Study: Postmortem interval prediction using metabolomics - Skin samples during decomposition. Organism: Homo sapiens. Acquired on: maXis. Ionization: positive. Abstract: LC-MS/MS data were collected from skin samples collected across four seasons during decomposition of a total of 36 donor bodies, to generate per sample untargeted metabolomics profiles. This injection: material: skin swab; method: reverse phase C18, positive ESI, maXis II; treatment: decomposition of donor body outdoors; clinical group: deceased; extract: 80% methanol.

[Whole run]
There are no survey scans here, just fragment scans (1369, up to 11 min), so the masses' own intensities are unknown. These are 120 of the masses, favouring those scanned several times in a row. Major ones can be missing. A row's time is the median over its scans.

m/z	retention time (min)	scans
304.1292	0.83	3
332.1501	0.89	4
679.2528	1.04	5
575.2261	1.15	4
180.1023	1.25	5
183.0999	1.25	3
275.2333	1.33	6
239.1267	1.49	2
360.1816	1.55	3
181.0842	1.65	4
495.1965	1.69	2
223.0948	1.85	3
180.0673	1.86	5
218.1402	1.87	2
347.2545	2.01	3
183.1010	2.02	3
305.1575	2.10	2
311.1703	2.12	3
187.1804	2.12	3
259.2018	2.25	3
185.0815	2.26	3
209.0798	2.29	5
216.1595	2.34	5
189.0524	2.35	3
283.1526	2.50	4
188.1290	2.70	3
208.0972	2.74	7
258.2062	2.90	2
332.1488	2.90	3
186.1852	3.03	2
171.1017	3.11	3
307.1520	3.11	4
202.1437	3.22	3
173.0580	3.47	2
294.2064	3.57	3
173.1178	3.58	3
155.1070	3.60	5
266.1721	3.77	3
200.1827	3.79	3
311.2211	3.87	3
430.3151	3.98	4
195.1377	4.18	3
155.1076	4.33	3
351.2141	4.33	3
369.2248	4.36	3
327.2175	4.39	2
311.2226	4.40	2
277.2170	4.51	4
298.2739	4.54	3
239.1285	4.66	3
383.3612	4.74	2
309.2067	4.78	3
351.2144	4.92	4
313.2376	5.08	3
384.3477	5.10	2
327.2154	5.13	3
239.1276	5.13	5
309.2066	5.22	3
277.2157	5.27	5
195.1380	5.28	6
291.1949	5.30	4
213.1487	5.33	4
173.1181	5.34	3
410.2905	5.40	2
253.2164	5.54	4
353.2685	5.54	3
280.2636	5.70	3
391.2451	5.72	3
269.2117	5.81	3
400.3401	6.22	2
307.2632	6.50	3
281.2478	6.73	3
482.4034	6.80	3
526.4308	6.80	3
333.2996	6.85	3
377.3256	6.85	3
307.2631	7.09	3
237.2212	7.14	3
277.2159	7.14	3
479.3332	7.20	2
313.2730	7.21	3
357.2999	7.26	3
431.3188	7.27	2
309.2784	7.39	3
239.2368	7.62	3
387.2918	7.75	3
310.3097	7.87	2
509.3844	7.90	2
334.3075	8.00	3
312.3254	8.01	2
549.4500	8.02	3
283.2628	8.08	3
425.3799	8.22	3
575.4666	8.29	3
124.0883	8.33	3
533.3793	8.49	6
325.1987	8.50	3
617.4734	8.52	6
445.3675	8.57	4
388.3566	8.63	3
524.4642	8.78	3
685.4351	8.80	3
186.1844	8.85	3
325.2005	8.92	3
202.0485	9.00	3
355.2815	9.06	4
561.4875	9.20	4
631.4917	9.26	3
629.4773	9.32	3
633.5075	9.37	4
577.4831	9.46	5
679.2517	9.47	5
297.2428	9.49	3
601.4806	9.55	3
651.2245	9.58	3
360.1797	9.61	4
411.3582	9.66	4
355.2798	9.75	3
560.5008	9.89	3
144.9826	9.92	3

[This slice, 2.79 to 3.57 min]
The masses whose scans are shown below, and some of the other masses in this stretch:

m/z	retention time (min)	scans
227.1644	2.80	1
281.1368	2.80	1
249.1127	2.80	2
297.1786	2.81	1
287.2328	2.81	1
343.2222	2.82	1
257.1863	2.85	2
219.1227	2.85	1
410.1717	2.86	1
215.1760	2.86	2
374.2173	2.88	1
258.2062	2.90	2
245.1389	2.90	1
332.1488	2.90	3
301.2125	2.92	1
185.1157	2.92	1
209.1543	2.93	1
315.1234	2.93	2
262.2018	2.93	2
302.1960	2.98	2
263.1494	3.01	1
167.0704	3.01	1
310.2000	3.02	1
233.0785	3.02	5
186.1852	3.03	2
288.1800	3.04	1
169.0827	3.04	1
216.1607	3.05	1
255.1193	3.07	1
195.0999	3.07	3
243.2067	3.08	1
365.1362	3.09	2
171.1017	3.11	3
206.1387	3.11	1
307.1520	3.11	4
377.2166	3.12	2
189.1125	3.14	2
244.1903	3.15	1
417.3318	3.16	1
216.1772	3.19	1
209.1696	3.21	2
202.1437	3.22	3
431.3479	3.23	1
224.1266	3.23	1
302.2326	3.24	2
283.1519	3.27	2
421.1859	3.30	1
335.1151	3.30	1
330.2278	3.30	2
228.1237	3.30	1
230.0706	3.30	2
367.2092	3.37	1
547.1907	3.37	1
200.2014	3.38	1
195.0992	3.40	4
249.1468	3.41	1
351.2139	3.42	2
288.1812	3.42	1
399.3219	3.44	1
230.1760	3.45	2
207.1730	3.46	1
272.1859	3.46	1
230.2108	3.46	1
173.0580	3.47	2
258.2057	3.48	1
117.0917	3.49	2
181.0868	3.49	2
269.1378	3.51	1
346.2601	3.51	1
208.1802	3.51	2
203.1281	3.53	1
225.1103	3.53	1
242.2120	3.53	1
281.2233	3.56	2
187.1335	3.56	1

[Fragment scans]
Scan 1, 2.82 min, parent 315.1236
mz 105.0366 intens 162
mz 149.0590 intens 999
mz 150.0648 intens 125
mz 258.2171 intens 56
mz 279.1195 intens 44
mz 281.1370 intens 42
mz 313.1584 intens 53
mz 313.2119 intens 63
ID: [M+H]+ of C18H18O5; a weak lead is Diethylene glycol dibenzoate, O=C(OCCOCCOC(=O)c1ccccc1)c1ccccc1 or something close to it. A better scan would help confirm this.
Fragment ions:
m/z 149.0590 C9H9O2+ (loss of C9H10O3)
Chance of each structure for C18H18O5 [M+H]+:
Diethylene glycol dibenzoate, O=C(OCCOCCOC(=O)c1ccccc1)c1ccccc1 31%
none of these 69%

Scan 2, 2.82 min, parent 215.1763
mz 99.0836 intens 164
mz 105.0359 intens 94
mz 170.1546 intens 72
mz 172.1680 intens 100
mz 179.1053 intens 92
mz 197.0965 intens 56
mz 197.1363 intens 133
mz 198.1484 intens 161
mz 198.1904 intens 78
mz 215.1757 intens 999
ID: Precursor loses CH3NO to 170.1546. Formula: undetermined. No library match.

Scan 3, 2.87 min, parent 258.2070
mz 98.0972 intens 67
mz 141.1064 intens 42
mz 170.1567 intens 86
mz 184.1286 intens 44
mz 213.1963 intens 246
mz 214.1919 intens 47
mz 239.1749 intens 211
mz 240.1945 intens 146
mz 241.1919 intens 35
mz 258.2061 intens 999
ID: Tentative composition C14H28NO3+. A better scan would help confirm this.

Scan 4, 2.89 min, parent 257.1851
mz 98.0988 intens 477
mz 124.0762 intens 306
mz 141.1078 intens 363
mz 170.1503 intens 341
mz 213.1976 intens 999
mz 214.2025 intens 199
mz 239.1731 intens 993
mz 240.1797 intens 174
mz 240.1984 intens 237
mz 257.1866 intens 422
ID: Tentative composition C13H25N2O3+.
Fragment ions:
m/z 124.0762 C7H10NO+ (loss of C6H15NO2)
m/z 213.1976 C12H25N2O+ (loss of CO2)
m/z 239.1731 C13H23N2O2+ (loss of H2O)
m/z 257.1866 C13H25N2O3+ (precursor)

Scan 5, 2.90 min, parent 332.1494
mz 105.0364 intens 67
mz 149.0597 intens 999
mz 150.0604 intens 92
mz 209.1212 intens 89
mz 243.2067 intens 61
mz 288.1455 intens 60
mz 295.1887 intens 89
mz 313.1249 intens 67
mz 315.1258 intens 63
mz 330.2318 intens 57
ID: Tentative composition C18H22NO5+.
Fragment ions:
m/z 149.0597 C9H9O2+ (loss of C9H13NO3)
m/z 315.1258 C18H19O5+ (loss of NH3)

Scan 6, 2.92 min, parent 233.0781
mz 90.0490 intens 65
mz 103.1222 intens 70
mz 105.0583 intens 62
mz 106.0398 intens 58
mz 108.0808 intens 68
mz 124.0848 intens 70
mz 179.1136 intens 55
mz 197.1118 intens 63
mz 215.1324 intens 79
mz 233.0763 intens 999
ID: Tentative composition C11H14NaO4+. This ion alone may not settle the call.

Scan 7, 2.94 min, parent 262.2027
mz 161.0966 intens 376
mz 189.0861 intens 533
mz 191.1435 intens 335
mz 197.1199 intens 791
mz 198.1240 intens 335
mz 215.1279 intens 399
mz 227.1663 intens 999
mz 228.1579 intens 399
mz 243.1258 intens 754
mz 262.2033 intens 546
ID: Ion formula C13H28NO4+; adduct and structure open. A better scan would help confirm this.

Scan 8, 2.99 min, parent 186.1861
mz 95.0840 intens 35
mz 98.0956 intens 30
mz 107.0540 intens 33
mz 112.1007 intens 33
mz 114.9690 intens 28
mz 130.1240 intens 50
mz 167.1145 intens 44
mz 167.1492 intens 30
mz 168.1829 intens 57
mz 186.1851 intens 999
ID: Ion formula C11H24NO+; adduct and structure open. A better scan would help confirm this.

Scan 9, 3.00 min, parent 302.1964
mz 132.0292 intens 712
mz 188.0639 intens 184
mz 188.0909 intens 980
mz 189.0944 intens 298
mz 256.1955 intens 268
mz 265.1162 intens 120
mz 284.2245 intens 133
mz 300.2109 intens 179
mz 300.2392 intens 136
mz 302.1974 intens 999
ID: Tentative composition C15H28NO5+.

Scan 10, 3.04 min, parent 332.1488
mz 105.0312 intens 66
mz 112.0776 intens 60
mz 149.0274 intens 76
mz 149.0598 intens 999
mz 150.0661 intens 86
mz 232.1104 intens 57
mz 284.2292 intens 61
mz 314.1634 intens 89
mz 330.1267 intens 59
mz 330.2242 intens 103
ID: Tentative composition C18H22NO5+.
Fragment ions:
m/z 149.0598 C9H9O2+ (loss of C9H13NO3)
m/z 232.1104 C17H14N+

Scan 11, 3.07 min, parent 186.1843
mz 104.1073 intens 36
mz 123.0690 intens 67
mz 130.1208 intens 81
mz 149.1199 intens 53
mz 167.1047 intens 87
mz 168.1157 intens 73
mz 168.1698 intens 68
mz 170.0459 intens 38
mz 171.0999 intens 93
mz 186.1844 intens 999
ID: Tentative composition C11H24NO+. A better scan would help confirm this.

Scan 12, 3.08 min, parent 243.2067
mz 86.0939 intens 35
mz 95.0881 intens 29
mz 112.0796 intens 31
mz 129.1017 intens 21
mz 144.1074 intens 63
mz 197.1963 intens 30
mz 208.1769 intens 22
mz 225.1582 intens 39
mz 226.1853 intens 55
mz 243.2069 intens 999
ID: Formula: undetermined. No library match.

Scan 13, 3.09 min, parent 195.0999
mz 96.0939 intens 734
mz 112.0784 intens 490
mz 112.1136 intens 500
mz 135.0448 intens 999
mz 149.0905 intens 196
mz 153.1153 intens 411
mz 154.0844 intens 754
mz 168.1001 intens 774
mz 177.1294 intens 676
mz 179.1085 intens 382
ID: Formula: undetermined. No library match.

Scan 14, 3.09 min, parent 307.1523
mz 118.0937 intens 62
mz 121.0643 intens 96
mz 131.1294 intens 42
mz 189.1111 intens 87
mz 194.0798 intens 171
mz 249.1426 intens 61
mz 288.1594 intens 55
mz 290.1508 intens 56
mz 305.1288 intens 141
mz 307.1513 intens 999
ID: Tentative composition C15H24NaO5+. This spectrum alone may not be enough to confirm it.

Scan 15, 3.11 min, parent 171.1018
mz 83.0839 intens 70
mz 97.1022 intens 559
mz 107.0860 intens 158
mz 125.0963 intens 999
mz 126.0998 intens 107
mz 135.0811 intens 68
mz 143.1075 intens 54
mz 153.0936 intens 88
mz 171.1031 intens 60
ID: Ion formula C9H15O3+; adduct and structure open.
Fragment ions:
m/z 83.0839 C6H11+ (loss of C3H4O3)
m/z 97.1022 C7H13+ (loss of C2H2O3)
m/z 107.0860 C8H11+ (loss of CH2O2 + H2O)
m/z 125.0963 C8H13O+ (loss of CH2O2)
m/z 135.0811 C9H11O+ (loss of 2 H2O)
m/z 143.1075 C8H15O2+ (loss of CO)
m/z 171.1031 C9H15O3+ (precursor)

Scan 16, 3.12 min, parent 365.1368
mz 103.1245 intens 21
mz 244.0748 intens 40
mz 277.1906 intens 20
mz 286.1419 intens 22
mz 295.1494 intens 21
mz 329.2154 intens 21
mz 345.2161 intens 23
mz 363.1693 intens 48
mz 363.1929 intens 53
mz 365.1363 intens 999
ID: Tentative composition C20H22NaO5+. This ion alone may not settle the call.

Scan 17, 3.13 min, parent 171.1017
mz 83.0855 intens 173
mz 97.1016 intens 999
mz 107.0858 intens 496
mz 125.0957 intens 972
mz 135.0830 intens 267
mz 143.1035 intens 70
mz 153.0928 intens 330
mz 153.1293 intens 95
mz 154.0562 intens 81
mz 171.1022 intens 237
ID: Ion formula C9H15O3+; adduct and structure open.
Fragment ions:
m/z 83.0855 C6H11+ (loss of C3H4O3)
m/z 97.1016 C7H13+ (loss of C2H2O3)
m/z 107.0858 C8H11+ (loss of CH2O2 + H2O)
m/z 125.0957 C8H13O+ (loss of CH2O2)
m/z 153.0928 C9H13O2+ (loss of H2O)
m/z 171.1022 C9H15O3+ (precursor)
Chance of each structure for C9H14O3 [M+H]+:
3-butyl-3-methyloxolane-2,5-dione, CCCCC1(C)CC(=O)OC1=O 5%
3,3,4,4-tetramethyloxane-2,6-dione, CC1(C)CC(=O)OC(=O)C1(C)C 5%
3-methyl-3-propyloxane-2,6-dione, CCCC1(C)CCC(=O)OC1=O 3%
none of these 87%

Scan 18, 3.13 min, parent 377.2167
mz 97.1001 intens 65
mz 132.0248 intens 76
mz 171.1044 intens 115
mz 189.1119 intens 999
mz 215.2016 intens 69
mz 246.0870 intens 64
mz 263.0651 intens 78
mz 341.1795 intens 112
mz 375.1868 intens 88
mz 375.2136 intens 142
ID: Likely Azelaic acid, O=C(O)CCCCCCCC(=O)O (C9H16O4, [2M+H]+). This ion alone may not settle the call.
Fragment ions:
m/z 97.1001 C7H13+
m/z 189.1119 C9H17O4+ (loss of C9H16O4)
m/z 215.2016 C13H27O2+ (loss of C5H6O6)

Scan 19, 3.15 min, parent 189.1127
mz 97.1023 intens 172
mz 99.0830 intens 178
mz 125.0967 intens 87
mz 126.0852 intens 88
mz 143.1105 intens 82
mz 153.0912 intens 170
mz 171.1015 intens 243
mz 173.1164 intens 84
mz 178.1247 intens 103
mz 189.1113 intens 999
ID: Appears at about the same time as scan 18, and the two masses fit one molecule, C9H16O4, as [2M+H]+ there and [M+H]+ here. The ion is then C9H17O4+.

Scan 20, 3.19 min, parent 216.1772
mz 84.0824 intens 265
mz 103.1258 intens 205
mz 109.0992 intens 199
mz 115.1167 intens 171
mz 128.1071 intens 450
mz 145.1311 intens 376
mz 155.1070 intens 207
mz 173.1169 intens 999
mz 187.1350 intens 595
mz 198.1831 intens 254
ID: Low-mass fragments fit 84.0824 C5H10N+. Formula: undetermined. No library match.

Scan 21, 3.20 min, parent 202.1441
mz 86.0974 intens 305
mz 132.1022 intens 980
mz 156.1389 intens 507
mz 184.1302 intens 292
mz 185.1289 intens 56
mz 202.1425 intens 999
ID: Likely formula C10H19NO3 ([M+H]+, ion C10H20NO3+). A better scan would help confirm this.
Fragment ions:
m/z 86.0974 C5H12N+ (loss of C5H8O3)
m/z 132.1022 C6H14NO2+ (loss of C4H6O)
m/z 156.1389 C9H18NO+ (loss of CH2O2)
m/z 202.1425 C10H20NO3+ (precursor)

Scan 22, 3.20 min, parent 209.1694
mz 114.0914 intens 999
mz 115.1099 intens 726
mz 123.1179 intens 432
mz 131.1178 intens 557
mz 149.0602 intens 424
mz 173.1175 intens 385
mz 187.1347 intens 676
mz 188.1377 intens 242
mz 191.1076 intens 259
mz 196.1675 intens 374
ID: Formula: undetermined. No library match.

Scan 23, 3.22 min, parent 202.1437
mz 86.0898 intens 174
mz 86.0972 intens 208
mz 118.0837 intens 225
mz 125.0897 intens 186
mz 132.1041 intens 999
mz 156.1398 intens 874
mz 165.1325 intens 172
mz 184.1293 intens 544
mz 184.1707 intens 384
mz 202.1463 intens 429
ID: Likely formula C10H19NO3 ([M+H]+, ion C10H20NO3+).

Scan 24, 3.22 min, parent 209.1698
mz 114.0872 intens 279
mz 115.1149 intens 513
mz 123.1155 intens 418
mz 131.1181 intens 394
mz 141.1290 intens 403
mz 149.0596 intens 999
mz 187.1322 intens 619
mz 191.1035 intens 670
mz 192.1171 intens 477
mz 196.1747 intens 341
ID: Formula: undetermined. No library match.

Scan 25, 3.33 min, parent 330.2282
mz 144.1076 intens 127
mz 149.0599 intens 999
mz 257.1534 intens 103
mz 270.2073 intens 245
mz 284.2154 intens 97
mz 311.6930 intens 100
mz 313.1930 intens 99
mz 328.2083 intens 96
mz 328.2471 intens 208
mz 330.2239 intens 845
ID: Tentative composition C17H32NO5+. A better scan would help confirm this.
Fragment ions:
m/z 149.0599 C9H9O2+
m/z 270.2073 C15H28NO3+ (loss of C2H4O2)
m/z 330.2239 C17H32NO5+ (precursor)

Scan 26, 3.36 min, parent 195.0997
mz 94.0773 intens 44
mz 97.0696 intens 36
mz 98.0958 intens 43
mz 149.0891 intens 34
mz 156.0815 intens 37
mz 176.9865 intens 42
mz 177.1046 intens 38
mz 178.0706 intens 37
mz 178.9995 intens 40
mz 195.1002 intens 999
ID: Tentative composition C11H15O3+. A better scan would help confirm this.

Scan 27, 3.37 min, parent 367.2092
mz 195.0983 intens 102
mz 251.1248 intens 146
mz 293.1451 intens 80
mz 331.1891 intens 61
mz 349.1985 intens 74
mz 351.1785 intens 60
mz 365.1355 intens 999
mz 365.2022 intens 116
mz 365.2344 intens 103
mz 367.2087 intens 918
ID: Ion formula C18H32NaO6+; adduct and structure open. This ion alone may not settle the call.

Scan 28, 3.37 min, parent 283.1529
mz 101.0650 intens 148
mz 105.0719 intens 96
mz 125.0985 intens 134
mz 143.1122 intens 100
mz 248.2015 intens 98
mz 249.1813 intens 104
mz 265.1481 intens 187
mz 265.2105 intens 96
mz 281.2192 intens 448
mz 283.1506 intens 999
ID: Formula: undetermined. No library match.

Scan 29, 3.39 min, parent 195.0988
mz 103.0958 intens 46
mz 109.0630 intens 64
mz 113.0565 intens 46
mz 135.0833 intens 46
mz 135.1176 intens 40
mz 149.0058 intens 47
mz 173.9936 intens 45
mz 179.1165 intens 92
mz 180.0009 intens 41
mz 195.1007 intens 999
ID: Tentative composition C11H15O3+. A better scan would help confirm this.

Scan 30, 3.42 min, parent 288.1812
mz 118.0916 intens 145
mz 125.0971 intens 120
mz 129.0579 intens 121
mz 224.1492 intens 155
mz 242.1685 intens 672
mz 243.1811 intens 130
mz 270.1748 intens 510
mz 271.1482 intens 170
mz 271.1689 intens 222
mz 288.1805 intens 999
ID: Tentative composition C14H26NO5+. A better scan would help confirm this.

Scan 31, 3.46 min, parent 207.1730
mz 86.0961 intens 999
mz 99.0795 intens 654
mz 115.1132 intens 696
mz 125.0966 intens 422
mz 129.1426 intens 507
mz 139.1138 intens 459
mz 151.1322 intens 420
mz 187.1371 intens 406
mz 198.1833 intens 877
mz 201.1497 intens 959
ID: Low-mass fragments fit 115.1132 C7H15O+. Formula: undetermined. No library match.

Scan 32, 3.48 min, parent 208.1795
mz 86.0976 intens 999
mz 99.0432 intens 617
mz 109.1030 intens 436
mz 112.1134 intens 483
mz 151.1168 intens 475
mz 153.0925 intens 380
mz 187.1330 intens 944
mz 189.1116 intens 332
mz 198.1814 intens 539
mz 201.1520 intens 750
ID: Low-mass fragments fit 112.1134 C7H14N+, 86.0976 C5H12N+. Formula: undetermined. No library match.

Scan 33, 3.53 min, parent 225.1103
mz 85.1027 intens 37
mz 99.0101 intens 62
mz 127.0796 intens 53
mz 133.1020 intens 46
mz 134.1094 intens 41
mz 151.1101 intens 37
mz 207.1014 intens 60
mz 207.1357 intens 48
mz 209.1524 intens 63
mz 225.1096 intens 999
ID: Ion formula C12H17O4+; adduct and structure open. A better scan would help confirm this.

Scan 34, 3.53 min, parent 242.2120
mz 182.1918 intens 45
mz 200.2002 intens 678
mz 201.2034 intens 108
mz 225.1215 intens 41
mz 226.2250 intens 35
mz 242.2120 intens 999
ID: Likely formula C14H27NO2 ([M+H]+, ion C14H28NO2+).
Fragment ions:
m/z 182.1918 C12H24N+ (loss of C2H4O2)
m/z 200.2002 C12H26NO+ (loss of C2H2O)
m/z 242.2120 C14H28NO2+ (precursor)
Chance of each structure for C14H27NO2 [M+H]+:
N-(11-oxododecyl)acetamide, CC(=O)CCCCCCCCCCNC(C)=O 20%
N-(10-oxododecyl)acetamide, CCC(=O)CCCCCCCCCNC(C)=O 10%
N-(8-oxododecyl)acetamide, CCCCC(=O)CCCCCCCNC(C)=O 8%
none of these 62%

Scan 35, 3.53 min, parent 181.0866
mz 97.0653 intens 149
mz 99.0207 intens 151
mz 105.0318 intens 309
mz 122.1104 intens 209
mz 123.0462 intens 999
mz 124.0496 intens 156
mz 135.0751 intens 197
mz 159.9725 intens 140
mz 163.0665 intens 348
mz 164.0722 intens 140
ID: Tentative composition C10H13O3+. A better scan would help confirm this. Some main peaks are unassigned, so the spectrum may be mixed.

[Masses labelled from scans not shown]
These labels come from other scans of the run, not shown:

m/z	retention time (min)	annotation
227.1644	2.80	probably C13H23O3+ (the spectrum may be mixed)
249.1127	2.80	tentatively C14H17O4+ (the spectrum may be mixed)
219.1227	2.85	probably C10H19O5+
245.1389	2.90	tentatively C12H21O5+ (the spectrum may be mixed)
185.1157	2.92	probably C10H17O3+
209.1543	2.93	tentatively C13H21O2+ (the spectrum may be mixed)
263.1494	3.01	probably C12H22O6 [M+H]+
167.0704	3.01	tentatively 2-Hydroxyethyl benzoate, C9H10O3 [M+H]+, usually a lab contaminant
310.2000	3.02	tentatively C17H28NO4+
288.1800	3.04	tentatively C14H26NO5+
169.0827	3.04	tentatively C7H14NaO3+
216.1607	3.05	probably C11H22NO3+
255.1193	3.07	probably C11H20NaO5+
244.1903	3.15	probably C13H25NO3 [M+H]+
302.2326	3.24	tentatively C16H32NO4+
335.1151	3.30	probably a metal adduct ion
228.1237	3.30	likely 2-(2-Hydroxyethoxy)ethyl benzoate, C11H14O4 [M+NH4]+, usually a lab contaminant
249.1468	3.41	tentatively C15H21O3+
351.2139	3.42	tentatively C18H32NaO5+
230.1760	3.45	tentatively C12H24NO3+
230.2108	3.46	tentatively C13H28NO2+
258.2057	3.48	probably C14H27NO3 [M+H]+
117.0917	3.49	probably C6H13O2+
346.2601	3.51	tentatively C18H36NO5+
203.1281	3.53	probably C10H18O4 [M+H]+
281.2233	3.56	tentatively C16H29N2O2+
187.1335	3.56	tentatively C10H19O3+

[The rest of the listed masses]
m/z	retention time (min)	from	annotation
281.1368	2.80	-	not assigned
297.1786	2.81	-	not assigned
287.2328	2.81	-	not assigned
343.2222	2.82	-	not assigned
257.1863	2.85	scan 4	tentatively C13H25N2O3+
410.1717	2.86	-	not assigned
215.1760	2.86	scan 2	not assigned
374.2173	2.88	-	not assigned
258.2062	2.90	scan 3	tentatively C14H28NO3+
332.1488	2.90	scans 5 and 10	tentatively C18H22NO5+
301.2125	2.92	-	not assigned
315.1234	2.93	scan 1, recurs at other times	tentatively Diethylene glycol dibenzoate or an isomer, C18H18O5 [M+H]+, usually a lab contaminant (perhaps background, or a peak's tail)
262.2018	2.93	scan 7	probably C13H28NO4+
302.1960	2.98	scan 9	tentatively C15H28NO5+
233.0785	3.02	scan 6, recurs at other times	tentatively C11H14NaO4+ (perhaps background, or a peak's tail)
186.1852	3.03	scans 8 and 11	probably C11H24NO+
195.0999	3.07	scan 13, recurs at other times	not assigned (perhaps background, or a peak's tail)
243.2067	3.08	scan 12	not assigned
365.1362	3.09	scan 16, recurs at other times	tentatively C20H22NaO5+ (perhaps background, or a peak's tail)
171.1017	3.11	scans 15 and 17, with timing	probably [M+H-H2O]+ of the molecule that gives 377.2166 (likely Azelaic acid)
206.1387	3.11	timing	probably [M+NH4]+ of the molecule that gives 377.2166 (likely Azelaic acid)
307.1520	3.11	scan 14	tentatively C15H24NaO5+
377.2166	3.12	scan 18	likely Azelaic acid, C9H16O4 [2M+H]+
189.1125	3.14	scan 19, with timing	probably [M+H]+ of the molecule that gives 377.2166 (likely Azelaic acid)
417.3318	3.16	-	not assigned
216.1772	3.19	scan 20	not assigned
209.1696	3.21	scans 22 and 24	not assigned
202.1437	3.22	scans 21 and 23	probably C10H19NO3 [M+H]+
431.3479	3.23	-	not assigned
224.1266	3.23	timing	probably [M+Na]+ of the molecule that gives 202.1437 (C10H19NO3)
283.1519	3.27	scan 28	not assigned
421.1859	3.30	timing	probably [2M+H]+ of the molecule that gives 228.1237 (likely 2-(2-Hydroxyethoxy)ethyl benzoate), usually a lab contaminant
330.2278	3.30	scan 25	tentatively C17H32NO5+
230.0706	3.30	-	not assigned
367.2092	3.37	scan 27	probably C18H32NaO6+
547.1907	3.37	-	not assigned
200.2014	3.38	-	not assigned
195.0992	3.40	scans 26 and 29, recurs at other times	tentatively C11H15O3+ (perhaps background, or a peak's tail)
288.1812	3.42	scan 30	tentatively C14H26NO5+
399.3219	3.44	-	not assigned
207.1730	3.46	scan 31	not assigned
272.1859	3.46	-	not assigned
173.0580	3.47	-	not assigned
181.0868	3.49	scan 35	tentatively C10H13O3+ (the spectrum may be mixed)
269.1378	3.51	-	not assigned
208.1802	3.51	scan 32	not assigned
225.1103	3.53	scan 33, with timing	probably C12H17O4+, though it may just be [M+Na]+ of the molecule that gives 203.1281 (C10H18O4)
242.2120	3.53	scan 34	probably C14H27NO2 [M+H]+

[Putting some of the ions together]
- At 3.12 min, 4 masses probably come from one molecule, likely Azelaic acid (C9H16O4): 377.2166 [2M+H]+, 189.1125 [M+H]+, 206.1387 [M+NH4]+ and 171.1017 [M+H-H2O]+.
- At 3.22 min, 2 masses probably come from one molecule, C10H19NO3: 202.1437 [M+H]+ and 224.1266 [M+Na]+.
- At 3.30 min, 2 masses probably come from one molecule, likely 2-(2-Hydroxyethoxy)ethyl benzoate (C11H14O4), usually a lab contaminant: 228.1237 [M+NH4]+ and 421.1859 [2M+H]+.